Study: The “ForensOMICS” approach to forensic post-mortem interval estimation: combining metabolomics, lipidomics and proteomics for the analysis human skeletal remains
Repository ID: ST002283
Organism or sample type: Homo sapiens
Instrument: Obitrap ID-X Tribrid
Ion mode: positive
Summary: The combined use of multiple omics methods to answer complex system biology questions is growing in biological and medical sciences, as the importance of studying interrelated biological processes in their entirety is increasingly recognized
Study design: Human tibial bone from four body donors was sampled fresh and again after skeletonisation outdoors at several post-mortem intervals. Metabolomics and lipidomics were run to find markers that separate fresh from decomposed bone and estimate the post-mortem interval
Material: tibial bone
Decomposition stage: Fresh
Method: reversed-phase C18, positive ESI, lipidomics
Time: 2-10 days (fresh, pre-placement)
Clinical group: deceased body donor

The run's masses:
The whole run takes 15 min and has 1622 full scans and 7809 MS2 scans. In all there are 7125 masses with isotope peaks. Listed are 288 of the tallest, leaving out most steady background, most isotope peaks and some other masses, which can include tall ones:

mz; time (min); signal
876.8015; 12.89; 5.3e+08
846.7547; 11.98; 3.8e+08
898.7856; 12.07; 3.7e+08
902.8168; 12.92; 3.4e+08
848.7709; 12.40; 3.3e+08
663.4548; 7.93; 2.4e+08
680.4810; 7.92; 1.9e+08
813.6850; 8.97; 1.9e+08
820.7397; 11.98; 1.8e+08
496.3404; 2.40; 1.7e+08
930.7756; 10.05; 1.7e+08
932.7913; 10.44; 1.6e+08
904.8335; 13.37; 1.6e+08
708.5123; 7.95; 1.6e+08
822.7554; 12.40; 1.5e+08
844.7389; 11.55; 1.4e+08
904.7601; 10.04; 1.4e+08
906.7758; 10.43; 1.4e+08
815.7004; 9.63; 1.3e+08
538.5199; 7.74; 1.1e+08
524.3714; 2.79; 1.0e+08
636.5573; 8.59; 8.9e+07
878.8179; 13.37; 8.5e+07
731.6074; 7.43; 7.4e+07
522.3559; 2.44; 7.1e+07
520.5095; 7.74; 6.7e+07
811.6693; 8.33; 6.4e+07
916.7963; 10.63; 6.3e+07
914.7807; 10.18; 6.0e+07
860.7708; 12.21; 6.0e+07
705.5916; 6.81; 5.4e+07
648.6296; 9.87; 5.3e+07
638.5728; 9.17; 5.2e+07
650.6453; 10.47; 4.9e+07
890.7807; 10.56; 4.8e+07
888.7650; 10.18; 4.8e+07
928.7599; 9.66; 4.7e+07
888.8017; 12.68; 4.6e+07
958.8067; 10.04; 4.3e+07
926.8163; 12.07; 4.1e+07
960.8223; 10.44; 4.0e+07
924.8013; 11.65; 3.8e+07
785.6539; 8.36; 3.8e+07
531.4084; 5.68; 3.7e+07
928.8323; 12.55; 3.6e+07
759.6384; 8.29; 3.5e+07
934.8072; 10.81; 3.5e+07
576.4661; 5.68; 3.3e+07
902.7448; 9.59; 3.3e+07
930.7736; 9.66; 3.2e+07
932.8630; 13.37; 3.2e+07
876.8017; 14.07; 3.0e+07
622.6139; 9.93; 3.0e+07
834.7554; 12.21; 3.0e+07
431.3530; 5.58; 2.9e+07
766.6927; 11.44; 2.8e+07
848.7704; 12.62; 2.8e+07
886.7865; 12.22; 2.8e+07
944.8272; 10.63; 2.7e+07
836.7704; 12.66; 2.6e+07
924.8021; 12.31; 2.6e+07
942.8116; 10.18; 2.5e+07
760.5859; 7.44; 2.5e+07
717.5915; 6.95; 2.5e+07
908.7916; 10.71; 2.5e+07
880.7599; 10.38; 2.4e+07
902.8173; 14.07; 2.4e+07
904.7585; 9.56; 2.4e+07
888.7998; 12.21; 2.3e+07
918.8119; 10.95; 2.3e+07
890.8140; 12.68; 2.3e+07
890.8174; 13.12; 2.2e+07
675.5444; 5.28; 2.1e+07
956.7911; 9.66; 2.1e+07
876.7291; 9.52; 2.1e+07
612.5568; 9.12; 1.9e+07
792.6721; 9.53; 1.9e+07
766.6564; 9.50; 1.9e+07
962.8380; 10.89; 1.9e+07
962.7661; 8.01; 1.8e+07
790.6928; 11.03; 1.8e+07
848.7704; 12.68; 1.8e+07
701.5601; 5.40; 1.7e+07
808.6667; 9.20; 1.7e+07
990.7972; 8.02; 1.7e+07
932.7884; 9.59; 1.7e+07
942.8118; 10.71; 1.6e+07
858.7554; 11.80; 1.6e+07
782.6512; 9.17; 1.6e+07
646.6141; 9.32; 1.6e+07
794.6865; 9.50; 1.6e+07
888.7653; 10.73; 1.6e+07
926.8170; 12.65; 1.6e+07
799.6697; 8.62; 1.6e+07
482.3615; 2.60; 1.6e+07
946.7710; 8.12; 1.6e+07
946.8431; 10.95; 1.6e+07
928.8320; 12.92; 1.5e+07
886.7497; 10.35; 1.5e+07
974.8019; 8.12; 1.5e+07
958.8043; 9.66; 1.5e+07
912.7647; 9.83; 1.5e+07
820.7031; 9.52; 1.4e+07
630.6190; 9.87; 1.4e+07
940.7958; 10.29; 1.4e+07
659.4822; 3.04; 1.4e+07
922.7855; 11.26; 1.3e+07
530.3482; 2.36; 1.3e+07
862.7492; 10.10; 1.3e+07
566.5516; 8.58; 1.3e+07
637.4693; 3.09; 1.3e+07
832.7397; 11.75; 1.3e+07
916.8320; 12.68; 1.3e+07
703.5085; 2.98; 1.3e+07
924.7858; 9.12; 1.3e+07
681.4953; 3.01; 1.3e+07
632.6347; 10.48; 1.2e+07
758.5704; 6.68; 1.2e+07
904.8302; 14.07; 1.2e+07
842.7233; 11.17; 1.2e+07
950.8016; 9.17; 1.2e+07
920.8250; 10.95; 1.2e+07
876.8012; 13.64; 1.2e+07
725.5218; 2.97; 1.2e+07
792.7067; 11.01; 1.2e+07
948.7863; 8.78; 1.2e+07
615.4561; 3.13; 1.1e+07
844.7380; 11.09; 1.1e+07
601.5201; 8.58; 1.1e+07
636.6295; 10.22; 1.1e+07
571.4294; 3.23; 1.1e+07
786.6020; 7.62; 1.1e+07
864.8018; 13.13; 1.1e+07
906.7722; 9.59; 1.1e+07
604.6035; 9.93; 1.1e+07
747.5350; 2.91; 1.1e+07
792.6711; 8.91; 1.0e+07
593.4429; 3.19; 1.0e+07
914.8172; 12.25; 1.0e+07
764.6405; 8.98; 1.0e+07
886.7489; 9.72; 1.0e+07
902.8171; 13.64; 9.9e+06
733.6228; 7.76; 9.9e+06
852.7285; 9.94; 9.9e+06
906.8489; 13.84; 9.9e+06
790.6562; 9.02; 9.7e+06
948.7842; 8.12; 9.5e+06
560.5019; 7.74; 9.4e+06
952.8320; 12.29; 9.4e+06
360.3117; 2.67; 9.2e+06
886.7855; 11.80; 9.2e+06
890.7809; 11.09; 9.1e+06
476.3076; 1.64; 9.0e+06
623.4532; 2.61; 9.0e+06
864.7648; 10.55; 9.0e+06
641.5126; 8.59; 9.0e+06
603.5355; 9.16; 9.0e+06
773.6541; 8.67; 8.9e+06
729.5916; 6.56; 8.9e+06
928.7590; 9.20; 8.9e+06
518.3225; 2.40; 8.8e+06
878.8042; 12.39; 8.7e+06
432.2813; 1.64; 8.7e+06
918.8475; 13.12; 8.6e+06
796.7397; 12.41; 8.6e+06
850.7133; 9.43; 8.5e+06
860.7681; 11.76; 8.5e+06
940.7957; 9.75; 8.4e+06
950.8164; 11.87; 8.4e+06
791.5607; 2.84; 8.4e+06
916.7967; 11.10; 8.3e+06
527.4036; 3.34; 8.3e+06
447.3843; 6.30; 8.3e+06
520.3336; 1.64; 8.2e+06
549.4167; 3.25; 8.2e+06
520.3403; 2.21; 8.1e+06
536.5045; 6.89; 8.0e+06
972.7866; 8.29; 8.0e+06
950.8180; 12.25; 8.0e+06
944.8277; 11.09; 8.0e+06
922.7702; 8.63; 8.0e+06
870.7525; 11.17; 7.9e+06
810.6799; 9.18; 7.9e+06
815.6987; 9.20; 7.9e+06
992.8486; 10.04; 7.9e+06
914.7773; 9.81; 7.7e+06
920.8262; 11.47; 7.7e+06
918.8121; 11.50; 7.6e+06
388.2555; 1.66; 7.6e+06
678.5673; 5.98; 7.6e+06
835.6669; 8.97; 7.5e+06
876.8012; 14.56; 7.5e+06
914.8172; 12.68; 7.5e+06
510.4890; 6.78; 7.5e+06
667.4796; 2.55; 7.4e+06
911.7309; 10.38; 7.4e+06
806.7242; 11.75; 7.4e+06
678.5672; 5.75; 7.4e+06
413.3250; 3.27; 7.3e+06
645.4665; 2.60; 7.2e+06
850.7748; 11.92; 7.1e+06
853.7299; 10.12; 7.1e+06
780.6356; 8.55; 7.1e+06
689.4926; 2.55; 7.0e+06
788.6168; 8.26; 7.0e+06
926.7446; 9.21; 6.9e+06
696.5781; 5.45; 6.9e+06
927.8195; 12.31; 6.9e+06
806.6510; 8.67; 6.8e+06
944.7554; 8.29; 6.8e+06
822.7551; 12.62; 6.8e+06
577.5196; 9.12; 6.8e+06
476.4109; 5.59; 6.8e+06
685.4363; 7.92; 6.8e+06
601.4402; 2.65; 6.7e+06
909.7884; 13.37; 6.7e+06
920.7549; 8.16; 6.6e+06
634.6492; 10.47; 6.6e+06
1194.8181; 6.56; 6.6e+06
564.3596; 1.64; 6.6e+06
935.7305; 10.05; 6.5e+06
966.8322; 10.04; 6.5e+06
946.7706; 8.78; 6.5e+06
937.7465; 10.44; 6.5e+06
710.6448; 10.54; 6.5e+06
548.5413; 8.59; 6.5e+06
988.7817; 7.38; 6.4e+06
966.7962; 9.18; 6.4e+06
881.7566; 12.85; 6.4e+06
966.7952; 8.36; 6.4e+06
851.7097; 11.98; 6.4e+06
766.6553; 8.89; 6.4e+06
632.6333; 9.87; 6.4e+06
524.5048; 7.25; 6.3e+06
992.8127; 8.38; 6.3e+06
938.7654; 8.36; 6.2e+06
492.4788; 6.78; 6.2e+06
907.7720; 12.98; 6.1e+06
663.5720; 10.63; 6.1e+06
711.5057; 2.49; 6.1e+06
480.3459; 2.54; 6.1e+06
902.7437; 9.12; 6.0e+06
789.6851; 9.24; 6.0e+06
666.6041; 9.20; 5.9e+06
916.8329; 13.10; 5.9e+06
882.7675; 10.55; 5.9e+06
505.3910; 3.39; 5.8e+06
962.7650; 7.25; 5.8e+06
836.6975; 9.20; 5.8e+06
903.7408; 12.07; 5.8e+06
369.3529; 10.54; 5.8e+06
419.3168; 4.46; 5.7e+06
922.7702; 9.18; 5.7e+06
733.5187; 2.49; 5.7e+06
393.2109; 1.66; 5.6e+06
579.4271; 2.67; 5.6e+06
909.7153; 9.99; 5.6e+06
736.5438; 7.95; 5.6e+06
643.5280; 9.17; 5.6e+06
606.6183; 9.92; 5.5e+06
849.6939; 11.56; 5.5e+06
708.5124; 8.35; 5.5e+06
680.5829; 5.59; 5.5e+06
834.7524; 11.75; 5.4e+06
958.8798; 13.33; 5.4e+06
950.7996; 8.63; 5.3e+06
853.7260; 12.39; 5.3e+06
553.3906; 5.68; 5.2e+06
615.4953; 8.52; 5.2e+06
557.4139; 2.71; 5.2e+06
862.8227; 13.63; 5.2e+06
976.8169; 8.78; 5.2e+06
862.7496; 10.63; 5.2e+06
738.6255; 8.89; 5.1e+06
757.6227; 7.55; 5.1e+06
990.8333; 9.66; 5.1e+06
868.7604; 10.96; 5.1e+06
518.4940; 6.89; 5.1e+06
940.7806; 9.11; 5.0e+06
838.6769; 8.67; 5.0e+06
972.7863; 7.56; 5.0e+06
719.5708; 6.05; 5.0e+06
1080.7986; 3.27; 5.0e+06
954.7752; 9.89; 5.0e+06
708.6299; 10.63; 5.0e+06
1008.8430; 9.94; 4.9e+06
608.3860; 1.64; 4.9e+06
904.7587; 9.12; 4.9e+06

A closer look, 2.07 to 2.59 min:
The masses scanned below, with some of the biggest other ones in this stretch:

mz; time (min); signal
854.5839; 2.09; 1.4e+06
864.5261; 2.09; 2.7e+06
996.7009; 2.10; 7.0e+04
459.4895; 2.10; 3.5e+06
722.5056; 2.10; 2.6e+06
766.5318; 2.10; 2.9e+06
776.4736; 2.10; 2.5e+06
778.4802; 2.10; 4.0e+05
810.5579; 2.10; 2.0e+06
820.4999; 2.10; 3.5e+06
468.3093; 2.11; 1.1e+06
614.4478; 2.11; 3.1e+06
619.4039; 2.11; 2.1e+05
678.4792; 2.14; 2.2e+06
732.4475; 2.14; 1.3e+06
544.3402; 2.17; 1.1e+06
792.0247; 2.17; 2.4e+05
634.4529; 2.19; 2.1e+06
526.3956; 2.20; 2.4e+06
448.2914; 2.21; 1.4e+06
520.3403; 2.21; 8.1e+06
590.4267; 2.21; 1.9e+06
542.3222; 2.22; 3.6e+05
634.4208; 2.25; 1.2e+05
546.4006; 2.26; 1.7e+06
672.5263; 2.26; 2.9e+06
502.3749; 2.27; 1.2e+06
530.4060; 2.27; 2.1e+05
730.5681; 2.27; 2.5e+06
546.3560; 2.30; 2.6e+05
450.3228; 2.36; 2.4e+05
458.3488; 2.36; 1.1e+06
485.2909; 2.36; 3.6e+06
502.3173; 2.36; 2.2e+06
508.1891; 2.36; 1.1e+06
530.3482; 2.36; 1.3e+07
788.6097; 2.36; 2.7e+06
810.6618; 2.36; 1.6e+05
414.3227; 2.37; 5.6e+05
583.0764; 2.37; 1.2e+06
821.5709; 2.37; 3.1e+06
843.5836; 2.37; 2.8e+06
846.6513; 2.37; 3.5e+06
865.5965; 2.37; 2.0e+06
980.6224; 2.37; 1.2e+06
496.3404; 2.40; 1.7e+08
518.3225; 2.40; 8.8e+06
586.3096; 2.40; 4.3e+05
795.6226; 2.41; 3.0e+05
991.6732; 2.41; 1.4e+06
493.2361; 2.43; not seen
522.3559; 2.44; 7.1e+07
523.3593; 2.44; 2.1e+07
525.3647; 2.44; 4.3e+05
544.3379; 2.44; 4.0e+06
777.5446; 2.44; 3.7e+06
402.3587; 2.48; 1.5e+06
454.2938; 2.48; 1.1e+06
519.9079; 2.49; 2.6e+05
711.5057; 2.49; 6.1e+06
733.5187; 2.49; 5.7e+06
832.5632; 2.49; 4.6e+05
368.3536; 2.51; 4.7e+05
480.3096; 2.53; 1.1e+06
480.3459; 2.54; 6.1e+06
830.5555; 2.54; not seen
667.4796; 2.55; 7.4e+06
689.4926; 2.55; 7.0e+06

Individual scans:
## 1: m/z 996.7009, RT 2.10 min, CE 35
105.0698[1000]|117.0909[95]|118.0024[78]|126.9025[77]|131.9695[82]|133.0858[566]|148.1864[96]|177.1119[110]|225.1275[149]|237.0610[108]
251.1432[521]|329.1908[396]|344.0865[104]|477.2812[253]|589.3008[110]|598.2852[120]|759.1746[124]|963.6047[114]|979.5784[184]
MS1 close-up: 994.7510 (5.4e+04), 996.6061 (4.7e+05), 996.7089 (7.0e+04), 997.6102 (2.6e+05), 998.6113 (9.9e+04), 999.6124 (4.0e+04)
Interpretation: Low-mass fragments fit 133.0858 C6H13O3+, 117.0909 C6H13O2+, 105.0698 C8H9+. Often a marker: 133.0858 (polyethylene glycol unit); isomers are possible. The spectrum may be mixed.

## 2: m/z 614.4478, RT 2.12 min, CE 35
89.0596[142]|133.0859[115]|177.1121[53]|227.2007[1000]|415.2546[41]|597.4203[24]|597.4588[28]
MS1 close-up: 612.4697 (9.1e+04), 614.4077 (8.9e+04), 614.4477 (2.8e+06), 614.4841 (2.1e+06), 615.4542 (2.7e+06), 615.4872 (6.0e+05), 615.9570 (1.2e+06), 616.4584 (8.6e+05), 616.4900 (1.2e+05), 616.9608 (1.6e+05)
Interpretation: Low-mass fragments fit 133.0859 C6H13O3+, 89.0596 C4H9O2+.

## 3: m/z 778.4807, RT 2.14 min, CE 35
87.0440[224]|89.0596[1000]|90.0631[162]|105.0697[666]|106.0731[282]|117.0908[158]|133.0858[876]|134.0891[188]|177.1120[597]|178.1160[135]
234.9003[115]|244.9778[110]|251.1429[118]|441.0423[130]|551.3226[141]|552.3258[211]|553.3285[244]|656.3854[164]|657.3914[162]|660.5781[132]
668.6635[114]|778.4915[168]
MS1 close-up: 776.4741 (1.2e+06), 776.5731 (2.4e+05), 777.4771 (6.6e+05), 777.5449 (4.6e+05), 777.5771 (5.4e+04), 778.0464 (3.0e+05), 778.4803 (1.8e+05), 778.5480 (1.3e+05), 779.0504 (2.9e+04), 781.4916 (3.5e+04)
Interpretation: Low-mass fragments fit 133.0858 C6H13O3+, 117.0908 C6H13O2+, 105.0697 C8H9+, 89.0596 C4H9O2+, 87.0440 C4H7O2+. Often a marker: 133.0858 (polyethylene glycol unit), 89.0596 (polyethylene glycol unit); isomers are possible. The spectrum may be mixed.

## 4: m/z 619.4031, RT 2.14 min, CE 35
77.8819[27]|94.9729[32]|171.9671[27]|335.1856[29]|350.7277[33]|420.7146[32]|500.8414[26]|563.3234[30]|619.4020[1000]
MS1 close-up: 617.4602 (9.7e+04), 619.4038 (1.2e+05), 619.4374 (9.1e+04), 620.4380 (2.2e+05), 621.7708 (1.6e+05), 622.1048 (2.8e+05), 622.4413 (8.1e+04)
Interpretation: The ion is C30H60NaO11+. This ion alone may not settle the call.

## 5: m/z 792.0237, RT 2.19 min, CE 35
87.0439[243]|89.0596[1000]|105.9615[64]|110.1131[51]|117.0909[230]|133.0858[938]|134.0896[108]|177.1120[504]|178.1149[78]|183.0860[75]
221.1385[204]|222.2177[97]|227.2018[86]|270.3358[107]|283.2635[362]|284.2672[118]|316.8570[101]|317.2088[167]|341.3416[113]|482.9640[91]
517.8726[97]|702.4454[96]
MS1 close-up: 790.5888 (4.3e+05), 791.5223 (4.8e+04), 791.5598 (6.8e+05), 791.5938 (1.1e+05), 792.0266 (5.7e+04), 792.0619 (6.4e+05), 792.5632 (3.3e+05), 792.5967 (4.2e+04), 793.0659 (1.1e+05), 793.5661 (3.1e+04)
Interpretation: Low-mass fragments fit 133.0858 C6H13O3+, 117.0909 C6H13O2+, 89.0596 C4H9O2+, 87.0439 C4H7O2+. Often a marker: 133.0858 (polyethylene glycol unit), 89.0596 (polyethylene glycol unit); isomers are possible. The spectrum may be mixed.

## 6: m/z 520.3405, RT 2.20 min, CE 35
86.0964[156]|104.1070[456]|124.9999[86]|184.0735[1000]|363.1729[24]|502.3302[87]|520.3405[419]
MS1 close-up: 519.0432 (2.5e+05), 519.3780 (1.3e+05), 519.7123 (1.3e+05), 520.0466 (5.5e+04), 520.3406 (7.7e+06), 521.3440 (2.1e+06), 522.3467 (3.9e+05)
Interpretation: lysophosphatidylcholine; LPC 18:2; C26H50NO7P; [M+H]+.
Assigned peaks: 86.0964: C5H12N+ | 104.1070: C5H14NO+ | 124.9999: C2H6O4P+ | 184.0735: C5H15NO4P+ | 502.3302: C26H49NO6P+ | 520.3405: precursor

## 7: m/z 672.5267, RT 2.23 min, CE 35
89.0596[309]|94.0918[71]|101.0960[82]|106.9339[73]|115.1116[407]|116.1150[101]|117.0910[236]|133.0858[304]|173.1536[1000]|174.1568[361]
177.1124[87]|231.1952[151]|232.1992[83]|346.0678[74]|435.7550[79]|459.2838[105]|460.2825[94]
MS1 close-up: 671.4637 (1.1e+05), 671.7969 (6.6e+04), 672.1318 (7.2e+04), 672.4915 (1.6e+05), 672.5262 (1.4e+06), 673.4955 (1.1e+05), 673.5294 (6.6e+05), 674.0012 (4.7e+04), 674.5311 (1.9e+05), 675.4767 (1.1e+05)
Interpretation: Tentative composition C34H74NO11+. Class: Organooxygen compounds. This scan alone may not settle the call.
Assigned peaks: 89.0596: C4H9O2+ | 101.0960: C6H13O+ | 115.1116: C7H15O+ | 117.0910: C6H13O2+ | 133.0858: C6H13O3+ | 173.1536: C10H21O2+ | 177.1124: C8H17O4+ | 231.1952: C13H27O3+

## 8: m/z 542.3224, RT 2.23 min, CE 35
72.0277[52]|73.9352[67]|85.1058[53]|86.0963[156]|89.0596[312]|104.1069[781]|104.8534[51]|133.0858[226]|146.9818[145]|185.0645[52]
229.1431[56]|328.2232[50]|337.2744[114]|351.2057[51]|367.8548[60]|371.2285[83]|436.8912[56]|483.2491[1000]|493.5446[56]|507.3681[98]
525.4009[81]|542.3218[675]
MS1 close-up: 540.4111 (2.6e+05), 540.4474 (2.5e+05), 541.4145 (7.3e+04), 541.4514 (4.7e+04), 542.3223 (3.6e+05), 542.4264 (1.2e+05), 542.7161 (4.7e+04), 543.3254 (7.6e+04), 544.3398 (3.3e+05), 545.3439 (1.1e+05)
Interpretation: Comes out with scan 6, and the two masses fit one molecule, C26H50NO7P, as [M+H]+ there and [M+Na]+ here. Probably LPC 18:2, C26H50NO7P, as [M+Na]+.
Assigned peaks: 86.0963: C5H12N+ | 104.1069: C5H14NO+ | 146.9818: C2H5NaO4P+ | 229.1431: C12H21O4+ | 337.2744: C21H37O3+ | 351.2057: C18H33NaO3P+ | 483.2491: C23H41NaO7P+ | 542.3218: precursor

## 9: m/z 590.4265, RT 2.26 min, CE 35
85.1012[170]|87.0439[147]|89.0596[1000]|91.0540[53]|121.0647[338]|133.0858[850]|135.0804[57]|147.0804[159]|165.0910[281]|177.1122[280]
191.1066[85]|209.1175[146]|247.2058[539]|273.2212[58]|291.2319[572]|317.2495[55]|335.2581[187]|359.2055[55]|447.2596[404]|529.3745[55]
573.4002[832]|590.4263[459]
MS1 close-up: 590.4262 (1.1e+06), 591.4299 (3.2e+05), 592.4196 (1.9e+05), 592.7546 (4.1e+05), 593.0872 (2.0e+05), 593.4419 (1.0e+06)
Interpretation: Tentatively CCCCCCCCCc1ccc(OCCOCCOCCOCCOCCOCCOCCOCCO)cc1 or a related isomer (C31H56O9, [M+NH4]+). Class: Phenol ethers.
Possible structures for C31H56O9 [M+NH4]+ (probability): CCCCCCCCCc1ccc(OCCOCCOCCOCCOCCOCCOCCOCCO)cc1, p=0.42 | CCCCCCC(C)(C)c1ccc(OCCOCCOCCOCCOCCOCCOCCOCCO)cc1, p=0.07 | CCC(C)CCC(CC)c1ccc(OCCOCCOCCOCCOCCOCCOCCOCCO)cc1, p=0.03 | other, p=0.48
Assigned peaks: 85.1012: C6H13+ | 87.0439: C4H7O2+ | 91.0540: C7H7+ | 121.0647: C8H9O+ | 135.0804: C9H11O+ | 147.0804: C10H11O+ | 165.0910: C10H13O2+ | 191.1066: C12H15O2+ | 209.1175: C12H17O3+ | 247.2058: C17H27O+ | 273.2212: C19H29O+ | 291.2319: C19H31O2+ | 359.2055: C18H31O7+ | 447.2596: C22H39O9+ | 529.3745: C29H53O8+ | 573.4002: C31H57O9+ | 590.4263: precursor

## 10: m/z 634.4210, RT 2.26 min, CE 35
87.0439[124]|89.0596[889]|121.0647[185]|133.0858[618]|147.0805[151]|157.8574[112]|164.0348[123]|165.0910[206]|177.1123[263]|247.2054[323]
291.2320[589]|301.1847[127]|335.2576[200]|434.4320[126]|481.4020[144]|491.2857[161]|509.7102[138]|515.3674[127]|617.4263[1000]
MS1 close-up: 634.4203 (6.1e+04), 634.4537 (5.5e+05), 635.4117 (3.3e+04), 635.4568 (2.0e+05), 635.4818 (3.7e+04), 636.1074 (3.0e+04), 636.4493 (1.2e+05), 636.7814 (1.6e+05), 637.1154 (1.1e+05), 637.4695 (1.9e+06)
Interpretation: Low-mass fragments fit 133.0858 C6H13O3+, 121.0647 C8H9O+, 89.0596 C4H9O2+, 87.0439 C4H7O2+. Often a marker: 133.0858 (polyethylene glycol unit), 89.0596 (polyethylene glycol unit); isomers are possible. The spectrum may be mixed.

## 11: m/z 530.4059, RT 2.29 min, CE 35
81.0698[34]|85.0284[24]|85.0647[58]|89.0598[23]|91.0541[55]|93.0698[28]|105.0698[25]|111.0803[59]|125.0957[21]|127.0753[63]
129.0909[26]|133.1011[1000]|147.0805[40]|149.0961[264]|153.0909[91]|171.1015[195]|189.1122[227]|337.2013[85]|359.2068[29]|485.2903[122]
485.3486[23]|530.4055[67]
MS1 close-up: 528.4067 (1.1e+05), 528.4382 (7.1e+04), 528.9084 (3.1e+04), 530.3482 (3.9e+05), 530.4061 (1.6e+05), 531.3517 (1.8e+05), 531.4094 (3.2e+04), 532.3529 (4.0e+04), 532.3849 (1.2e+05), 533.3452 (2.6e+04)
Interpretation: Formula candidates: C29H56NO7+ 0.81. Assuming C29H56NO7+: peaks explained: 189.1122 C9H17O4+, 171.1015 C9H15O3+, 153.0909 C9H13O2+, 149.0961 C10H13O+, 147.0805 C10H11O+, 133.1011 C10H13+, 127.0753 C7H11O2+, 111.0803 C7H11O+, 91.0541 C7H7+, 85.0647 C5H9O+. The spectrum may be mixed.

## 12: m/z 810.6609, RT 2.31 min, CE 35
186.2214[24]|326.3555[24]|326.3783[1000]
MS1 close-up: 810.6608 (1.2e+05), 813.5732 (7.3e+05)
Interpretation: Tentative composition C51H88NO6+. This scan alone may not settle the call.
Assigned peaks: 326.3783: C22H48N+

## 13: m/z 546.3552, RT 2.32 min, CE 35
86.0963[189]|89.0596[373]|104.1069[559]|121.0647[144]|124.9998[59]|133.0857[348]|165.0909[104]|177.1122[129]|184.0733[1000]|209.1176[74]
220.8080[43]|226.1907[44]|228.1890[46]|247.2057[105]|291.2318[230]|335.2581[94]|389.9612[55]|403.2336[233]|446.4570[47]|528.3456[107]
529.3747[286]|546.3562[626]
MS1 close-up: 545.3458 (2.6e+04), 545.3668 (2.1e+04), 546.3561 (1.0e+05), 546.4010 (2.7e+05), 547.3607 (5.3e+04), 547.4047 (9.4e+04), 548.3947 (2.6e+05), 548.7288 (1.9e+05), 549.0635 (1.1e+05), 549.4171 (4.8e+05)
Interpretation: C28H53NO7P+; most likely C28H52NO7P as [M+H]+. No structure assigned. Class: Glycerophospholipids. The spectrum may be mixed.
Assigned peaks: 86.0963: C5H12N+ | 104.1069: C5H14NO+ | 121.0647: C8H9O+ | 124.9998: C2H6O4P+ | 165.0909: C10H13O2+ | 184.0733: C5H15NO4P+ | 209.1176: C12H17O3+ | 247.2057: C17H27O+ | 291.2318: C19H31O2+ | 335.2581: C21H35O3+ | 528.3456: C28H51NO6P+ | 546.3562: precursor

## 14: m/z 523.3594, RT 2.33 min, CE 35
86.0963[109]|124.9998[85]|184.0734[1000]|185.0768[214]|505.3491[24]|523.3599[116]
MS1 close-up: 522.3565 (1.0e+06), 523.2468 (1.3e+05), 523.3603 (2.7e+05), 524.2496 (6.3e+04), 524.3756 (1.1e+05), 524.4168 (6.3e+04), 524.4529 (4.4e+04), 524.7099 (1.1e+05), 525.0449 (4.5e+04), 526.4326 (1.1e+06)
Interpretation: The ion is C26H53NO7P+. What was isolated is the M+1 isotope of that ion.

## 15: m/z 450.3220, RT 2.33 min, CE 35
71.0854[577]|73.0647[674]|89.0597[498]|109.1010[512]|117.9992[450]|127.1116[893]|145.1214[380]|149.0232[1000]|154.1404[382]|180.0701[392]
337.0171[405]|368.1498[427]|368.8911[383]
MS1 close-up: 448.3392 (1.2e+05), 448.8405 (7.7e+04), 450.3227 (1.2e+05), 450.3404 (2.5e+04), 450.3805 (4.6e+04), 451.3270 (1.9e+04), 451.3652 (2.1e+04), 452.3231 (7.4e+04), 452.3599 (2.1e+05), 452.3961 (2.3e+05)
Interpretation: Tentative composition C26H44NO5+.
Assigned peaks: 71.0854: C5H11+ | 73.0647: C4H9O+ | 109.1010: C8H13+ | 127.1116: C8H15O+ | 145.1214: C8H17O2+ | 149.0232: C8H5O3+

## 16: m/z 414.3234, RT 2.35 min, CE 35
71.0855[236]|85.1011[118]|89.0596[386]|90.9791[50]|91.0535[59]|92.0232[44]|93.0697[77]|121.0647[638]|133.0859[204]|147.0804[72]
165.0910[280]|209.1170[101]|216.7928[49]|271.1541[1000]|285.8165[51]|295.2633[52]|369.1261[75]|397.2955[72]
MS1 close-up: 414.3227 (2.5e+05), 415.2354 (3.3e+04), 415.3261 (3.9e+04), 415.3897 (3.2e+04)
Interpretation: C23H44NO5+; most likely C23H40O5 as [M+NH4]+. No structure assigned.
Assigned peaks: 71.0855: C5H11+ | 85.1011: C6H13+ | 91.0535: C7H7+ | 93.0697: C7H9+ | 121.0647: C8H9O+ | 147.0804: C10H11O+ | 165.0910: C10H13O2+ | 209.1170: C12H17O3+ | 271.1541: C14H23O5+ | 295.2633: C19H35O2+ | 397.2955: C23H41O5+

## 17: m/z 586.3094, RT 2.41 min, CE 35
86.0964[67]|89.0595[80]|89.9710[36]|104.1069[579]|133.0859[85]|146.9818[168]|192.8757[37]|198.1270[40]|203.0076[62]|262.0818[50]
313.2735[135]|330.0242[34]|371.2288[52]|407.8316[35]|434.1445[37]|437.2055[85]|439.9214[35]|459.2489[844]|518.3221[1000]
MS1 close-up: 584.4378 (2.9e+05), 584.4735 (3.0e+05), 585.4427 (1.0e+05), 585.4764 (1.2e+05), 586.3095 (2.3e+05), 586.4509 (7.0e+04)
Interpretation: Low-mass fragments fit 133.0859 C6H13O3+, 104.1069 C5H14NO+, 89.0595 C4H9O2+, 86.0964 C5H12N+. Often a marker: 104.1069 (choline); isomers are possible.

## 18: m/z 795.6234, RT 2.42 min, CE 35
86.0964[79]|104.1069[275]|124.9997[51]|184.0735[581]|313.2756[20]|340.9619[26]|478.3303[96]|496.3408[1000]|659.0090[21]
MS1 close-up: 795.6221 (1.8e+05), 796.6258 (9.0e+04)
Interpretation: Low-mass fragments fit 104.1069 C5H14NO+, 86.0964 C5H12N+. Often a marker: 104.1069 (choline); isomers are possible.

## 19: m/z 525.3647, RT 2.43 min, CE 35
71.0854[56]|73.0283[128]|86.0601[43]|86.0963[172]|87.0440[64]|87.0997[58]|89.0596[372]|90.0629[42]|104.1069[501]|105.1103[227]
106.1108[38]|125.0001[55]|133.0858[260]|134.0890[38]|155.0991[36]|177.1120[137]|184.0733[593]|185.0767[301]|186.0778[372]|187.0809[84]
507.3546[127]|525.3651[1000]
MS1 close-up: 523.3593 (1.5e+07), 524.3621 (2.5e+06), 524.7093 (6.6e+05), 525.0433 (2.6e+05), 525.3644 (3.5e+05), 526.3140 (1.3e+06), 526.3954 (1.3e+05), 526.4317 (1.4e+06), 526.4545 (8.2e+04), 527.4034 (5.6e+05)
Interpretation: Precursor loses H2O to 507.3546. Low-mass fragments fit 133.0858 C6H13O3+, 104.1069 C5H14NO+, 89.0596 C4H9O2+, 87.0440 C4H7O2+, 86.0963 C5H12N+, 86.0601 C4H8NO+, 73.0283 C3H5O2+, 71.0854 C5H11+. Often a marker: 133.0858 (polyethylene glycol unit), 104.1069 (choline), 89.0596 (polyethylene glycol unit); isomers are possible.

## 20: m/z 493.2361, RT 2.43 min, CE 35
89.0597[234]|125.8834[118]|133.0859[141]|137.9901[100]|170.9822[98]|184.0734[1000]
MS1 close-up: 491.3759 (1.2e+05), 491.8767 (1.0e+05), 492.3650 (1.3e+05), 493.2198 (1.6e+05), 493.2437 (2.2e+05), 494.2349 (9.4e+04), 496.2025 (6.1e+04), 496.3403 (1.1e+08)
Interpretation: Low-mass fragments fit 133.0859 C6H13O3+, 89.0597 C4H9O2+. Often a marker: 89.0597 (polyethylene glycol unit); isomers are possible.

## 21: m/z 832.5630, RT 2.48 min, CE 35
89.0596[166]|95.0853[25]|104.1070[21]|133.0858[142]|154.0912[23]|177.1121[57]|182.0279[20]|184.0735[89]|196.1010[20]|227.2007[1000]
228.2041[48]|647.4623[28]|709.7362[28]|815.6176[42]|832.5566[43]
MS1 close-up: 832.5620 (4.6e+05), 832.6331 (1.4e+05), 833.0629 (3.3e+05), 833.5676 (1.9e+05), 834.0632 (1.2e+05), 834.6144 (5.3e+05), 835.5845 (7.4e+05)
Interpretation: Tentative composition C40H82NO16+. The call may need more than this one scan. The spectrum may be mixed.
Possible structures for C40H78O16 [M+NH4]+ (probability): CCCCCCCCCCCCCC(=O)OCCOCCOCCOCCOCCOCCOCCOCCOCCOCCOCCOCCOCC(=O)O (in silico), p=0.13 | other, p=0.87
Assigned peaks: 89.0596: C4H9O2+ | 133.0858: C6H13O3+ | 177.1121: C8H17O4+ | 227.2007: C14H27O2+ | 832.5566: precursor

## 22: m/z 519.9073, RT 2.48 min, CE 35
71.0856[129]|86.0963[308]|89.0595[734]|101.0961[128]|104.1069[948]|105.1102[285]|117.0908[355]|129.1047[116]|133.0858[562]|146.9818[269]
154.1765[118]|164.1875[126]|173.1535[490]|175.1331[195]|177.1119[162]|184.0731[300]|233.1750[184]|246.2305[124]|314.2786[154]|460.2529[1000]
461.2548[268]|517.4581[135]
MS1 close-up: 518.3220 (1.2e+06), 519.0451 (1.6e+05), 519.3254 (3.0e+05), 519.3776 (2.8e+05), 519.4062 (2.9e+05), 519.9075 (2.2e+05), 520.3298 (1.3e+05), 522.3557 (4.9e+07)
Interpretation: Low-mass fragments fit 173.1535 C10H21O2+, 133.0858 C6H13O3+, 117.0908 C6H13O2+, 104.1069 C5H14NO+, 101.0961 C6H13O+, 89.0595 C4H9O2+, 86.0963 C5H12N+, 71.0856 C5H11+. Often a marker: 133.0858 (polyethylene glycol unit), 104.1069 (choline), 89.0595 (polyethylene glycol unit); isomers are possible. The spectrum may be mixed.

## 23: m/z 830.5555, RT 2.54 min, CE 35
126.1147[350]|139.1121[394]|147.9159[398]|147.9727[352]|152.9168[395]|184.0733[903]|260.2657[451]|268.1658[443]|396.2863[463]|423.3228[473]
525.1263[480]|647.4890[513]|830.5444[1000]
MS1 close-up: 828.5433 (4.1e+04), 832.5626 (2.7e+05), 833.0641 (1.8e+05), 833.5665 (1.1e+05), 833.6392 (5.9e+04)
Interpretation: Tentative composition C42H82NNaO11P+. Class: Glycerophospholipids. This ion alone may not settle the call.
Assigned peaks: 139.1121: C9H15O+ | 268.1658: C15H24O4+• | 647.4890: C39H67O7+ | 830.5444: precursor

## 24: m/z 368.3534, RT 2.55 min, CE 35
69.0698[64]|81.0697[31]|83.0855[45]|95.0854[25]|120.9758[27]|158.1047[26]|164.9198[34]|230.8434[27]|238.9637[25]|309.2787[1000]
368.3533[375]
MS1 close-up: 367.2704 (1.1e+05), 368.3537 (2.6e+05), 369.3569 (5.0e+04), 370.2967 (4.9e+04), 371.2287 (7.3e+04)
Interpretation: A weak lead: FA 18:1 ester of choline, C23H46NO2, [M]+.
Assigned peaks: 69.0698: C5H9+ | 83.0855: C6H11+ | 309.2787: C20H37O2+ | 368.3533: precursor

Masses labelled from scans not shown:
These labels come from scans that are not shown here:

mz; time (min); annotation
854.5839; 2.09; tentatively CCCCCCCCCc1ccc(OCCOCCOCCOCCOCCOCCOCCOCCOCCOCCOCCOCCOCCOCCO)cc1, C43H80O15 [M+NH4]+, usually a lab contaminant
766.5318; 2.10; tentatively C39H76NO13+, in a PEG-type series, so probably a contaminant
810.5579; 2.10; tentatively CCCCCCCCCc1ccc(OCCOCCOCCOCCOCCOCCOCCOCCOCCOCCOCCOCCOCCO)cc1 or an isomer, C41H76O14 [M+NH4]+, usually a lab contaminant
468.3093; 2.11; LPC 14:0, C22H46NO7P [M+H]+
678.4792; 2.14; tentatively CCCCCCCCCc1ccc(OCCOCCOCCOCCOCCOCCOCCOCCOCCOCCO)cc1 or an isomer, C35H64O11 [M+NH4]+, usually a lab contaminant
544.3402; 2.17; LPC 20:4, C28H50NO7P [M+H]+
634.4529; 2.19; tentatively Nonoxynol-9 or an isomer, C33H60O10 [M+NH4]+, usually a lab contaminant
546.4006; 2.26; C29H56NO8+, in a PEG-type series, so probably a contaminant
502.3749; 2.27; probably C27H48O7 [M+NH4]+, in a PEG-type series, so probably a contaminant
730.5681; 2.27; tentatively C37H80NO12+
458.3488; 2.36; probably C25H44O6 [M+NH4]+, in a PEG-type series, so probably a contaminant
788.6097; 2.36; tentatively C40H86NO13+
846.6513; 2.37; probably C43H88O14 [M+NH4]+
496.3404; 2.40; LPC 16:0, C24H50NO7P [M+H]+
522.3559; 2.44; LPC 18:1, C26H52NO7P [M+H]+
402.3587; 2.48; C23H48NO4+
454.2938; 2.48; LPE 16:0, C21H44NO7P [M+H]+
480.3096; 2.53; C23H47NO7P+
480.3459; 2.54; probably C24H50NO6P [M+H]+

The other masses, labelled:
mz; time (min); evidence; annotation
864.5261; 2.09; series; likely a PEG-type polymer or detergent, one of a series 44.026 Da apart in neutral mass
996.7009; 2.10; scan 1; no label
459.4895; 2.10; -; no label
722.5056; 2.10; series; likely a PEG-type polymer or detergent, one of a series 44.026 Da apart in neutral mass
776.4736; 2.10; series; likely a PEG-type polymer or detergent, one of a series 44.026 Da apart in neutral mass
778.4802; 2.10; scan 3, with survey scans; probably an isotope peak of 776.4736
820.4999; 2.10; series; likely a PEG-type polymer or detergent, one of a series 44.026 Da apart in neutral mass
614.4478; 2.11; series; likely a PEG-type polymer or detergent, one of a series 44.026 Da apart in neutral mass
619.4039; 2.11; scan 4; probably C30H60NaO11+
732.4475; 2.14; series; likely a PEG-type polymer or detergent, one of a series 44.026 Da apart in neutral mass
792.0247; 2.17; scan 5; no label
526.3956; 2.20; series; likely a PEG-type polymer or detergent, one of a series 44.026 Da apart in neutral mass
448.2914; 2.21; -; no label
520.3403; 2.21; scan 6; LPC 18:2, C26H50NO7P [M+H]+
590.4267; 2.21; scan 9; tentatively CCCCCCCCCc1ccc(OCCOCCOCCOCCOCCOCCOCCOCCO)cc1 or an isomer, C31H56O9 [M+NH4]+, usually a lab contaminant
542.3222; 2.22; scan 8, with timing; probably [M+Na]+ of the molecule that gives 520.3403 (LPC 18:2)
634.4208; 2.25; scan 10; no label
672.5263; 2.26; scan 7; tentatively C34H74NO11+
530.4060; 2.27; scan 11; no label
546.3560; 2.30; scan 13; probably C28H52NO7P [M+H]+ (the spectrum may be mixed)
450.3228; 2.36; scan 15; tentatively C26H44NO5+
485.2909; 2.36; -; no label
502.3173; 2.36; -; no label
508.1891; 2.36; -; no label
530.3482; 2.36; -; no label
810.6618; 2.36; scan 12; tentatively C51H88NO6+
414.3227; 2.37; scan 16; probably C23H40O5 [M+NH4]+
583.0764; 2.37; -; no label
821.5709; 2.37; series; likely a PEG-type polymer or detergent, one of a series 44.026 Da apart in neutral mass
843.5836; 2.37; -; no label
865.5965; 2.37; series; likely a PEG-type polymer or detergent, one of a series 44.026 Da apart in neutral mass
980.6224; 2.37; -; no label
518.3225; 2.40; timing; probably [M+Na]+ of the molecule that gives 496.3404 (LPC 16:0)
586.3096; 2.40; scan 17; no label
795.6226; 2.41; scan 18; no label
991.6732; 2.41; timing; probably [2M+H]+ of the molecule that gives 496.3404 (LPC 16:0)
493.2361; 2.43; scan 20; no label
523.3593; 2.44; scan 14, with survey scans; probably an isotope peak of 522.3559
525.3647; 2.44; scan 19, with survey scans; probably an isotope peak of 522.3559
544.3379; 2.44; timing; probably [M+Na]+ of the molecule that gives 522.3559 (LPC 18:1)
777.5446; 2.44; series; likely a PEG-type polymer or detergent, one of a series 44.026 Da apart in neutral mass
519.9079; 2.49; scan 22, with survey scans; probably an isotope peak of 519.4061
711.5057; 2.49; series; likely a PEG-type polymer or detergent, one of a series 44.026 Da apart in neutral mass
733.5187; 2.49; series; likely a PEG-type polymer or detergent, one of a series 44.026 Da apart in neutral mass
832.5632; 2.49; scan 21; tentatively C40H82NO16+ (the spectrum may be mixed)
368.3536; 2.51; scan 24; tentatively FA 18:1 ester of choline, C23H46NO2 [M]+
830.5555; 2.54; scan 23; tentatively C42H82NNaO11P+ (not in the survey scan, so doubtful)
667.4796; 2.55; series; likely a PEG-type polymer or detergent, one of a series 44.026 Da apart in neutral mass
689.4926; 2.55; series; likely a PEG-type polymer or detergent, one of a series 44.026 Da apart in neutral mass

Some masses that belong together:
- At 2.21 min, 2 masses probably come from one molecule, LPC 18:2 (C26H50NO7P): 520.3403 [M+H]+ and 542.3222 [M+Na]+.
- At 2.40 min, 3 masses probably come from one molecule, LPC 16:0 (C24H50NO7P): 496.3404 [M+H]+, 518.3225 [M+Na]+ and 991.6732 [2M+H]+.
- At 2.44 min, 2 masses probably come from one molecule, LPC 18:1 (C26H52NO7P): 522.3559 [M+H]+ and 544.3379 [M+Na]+.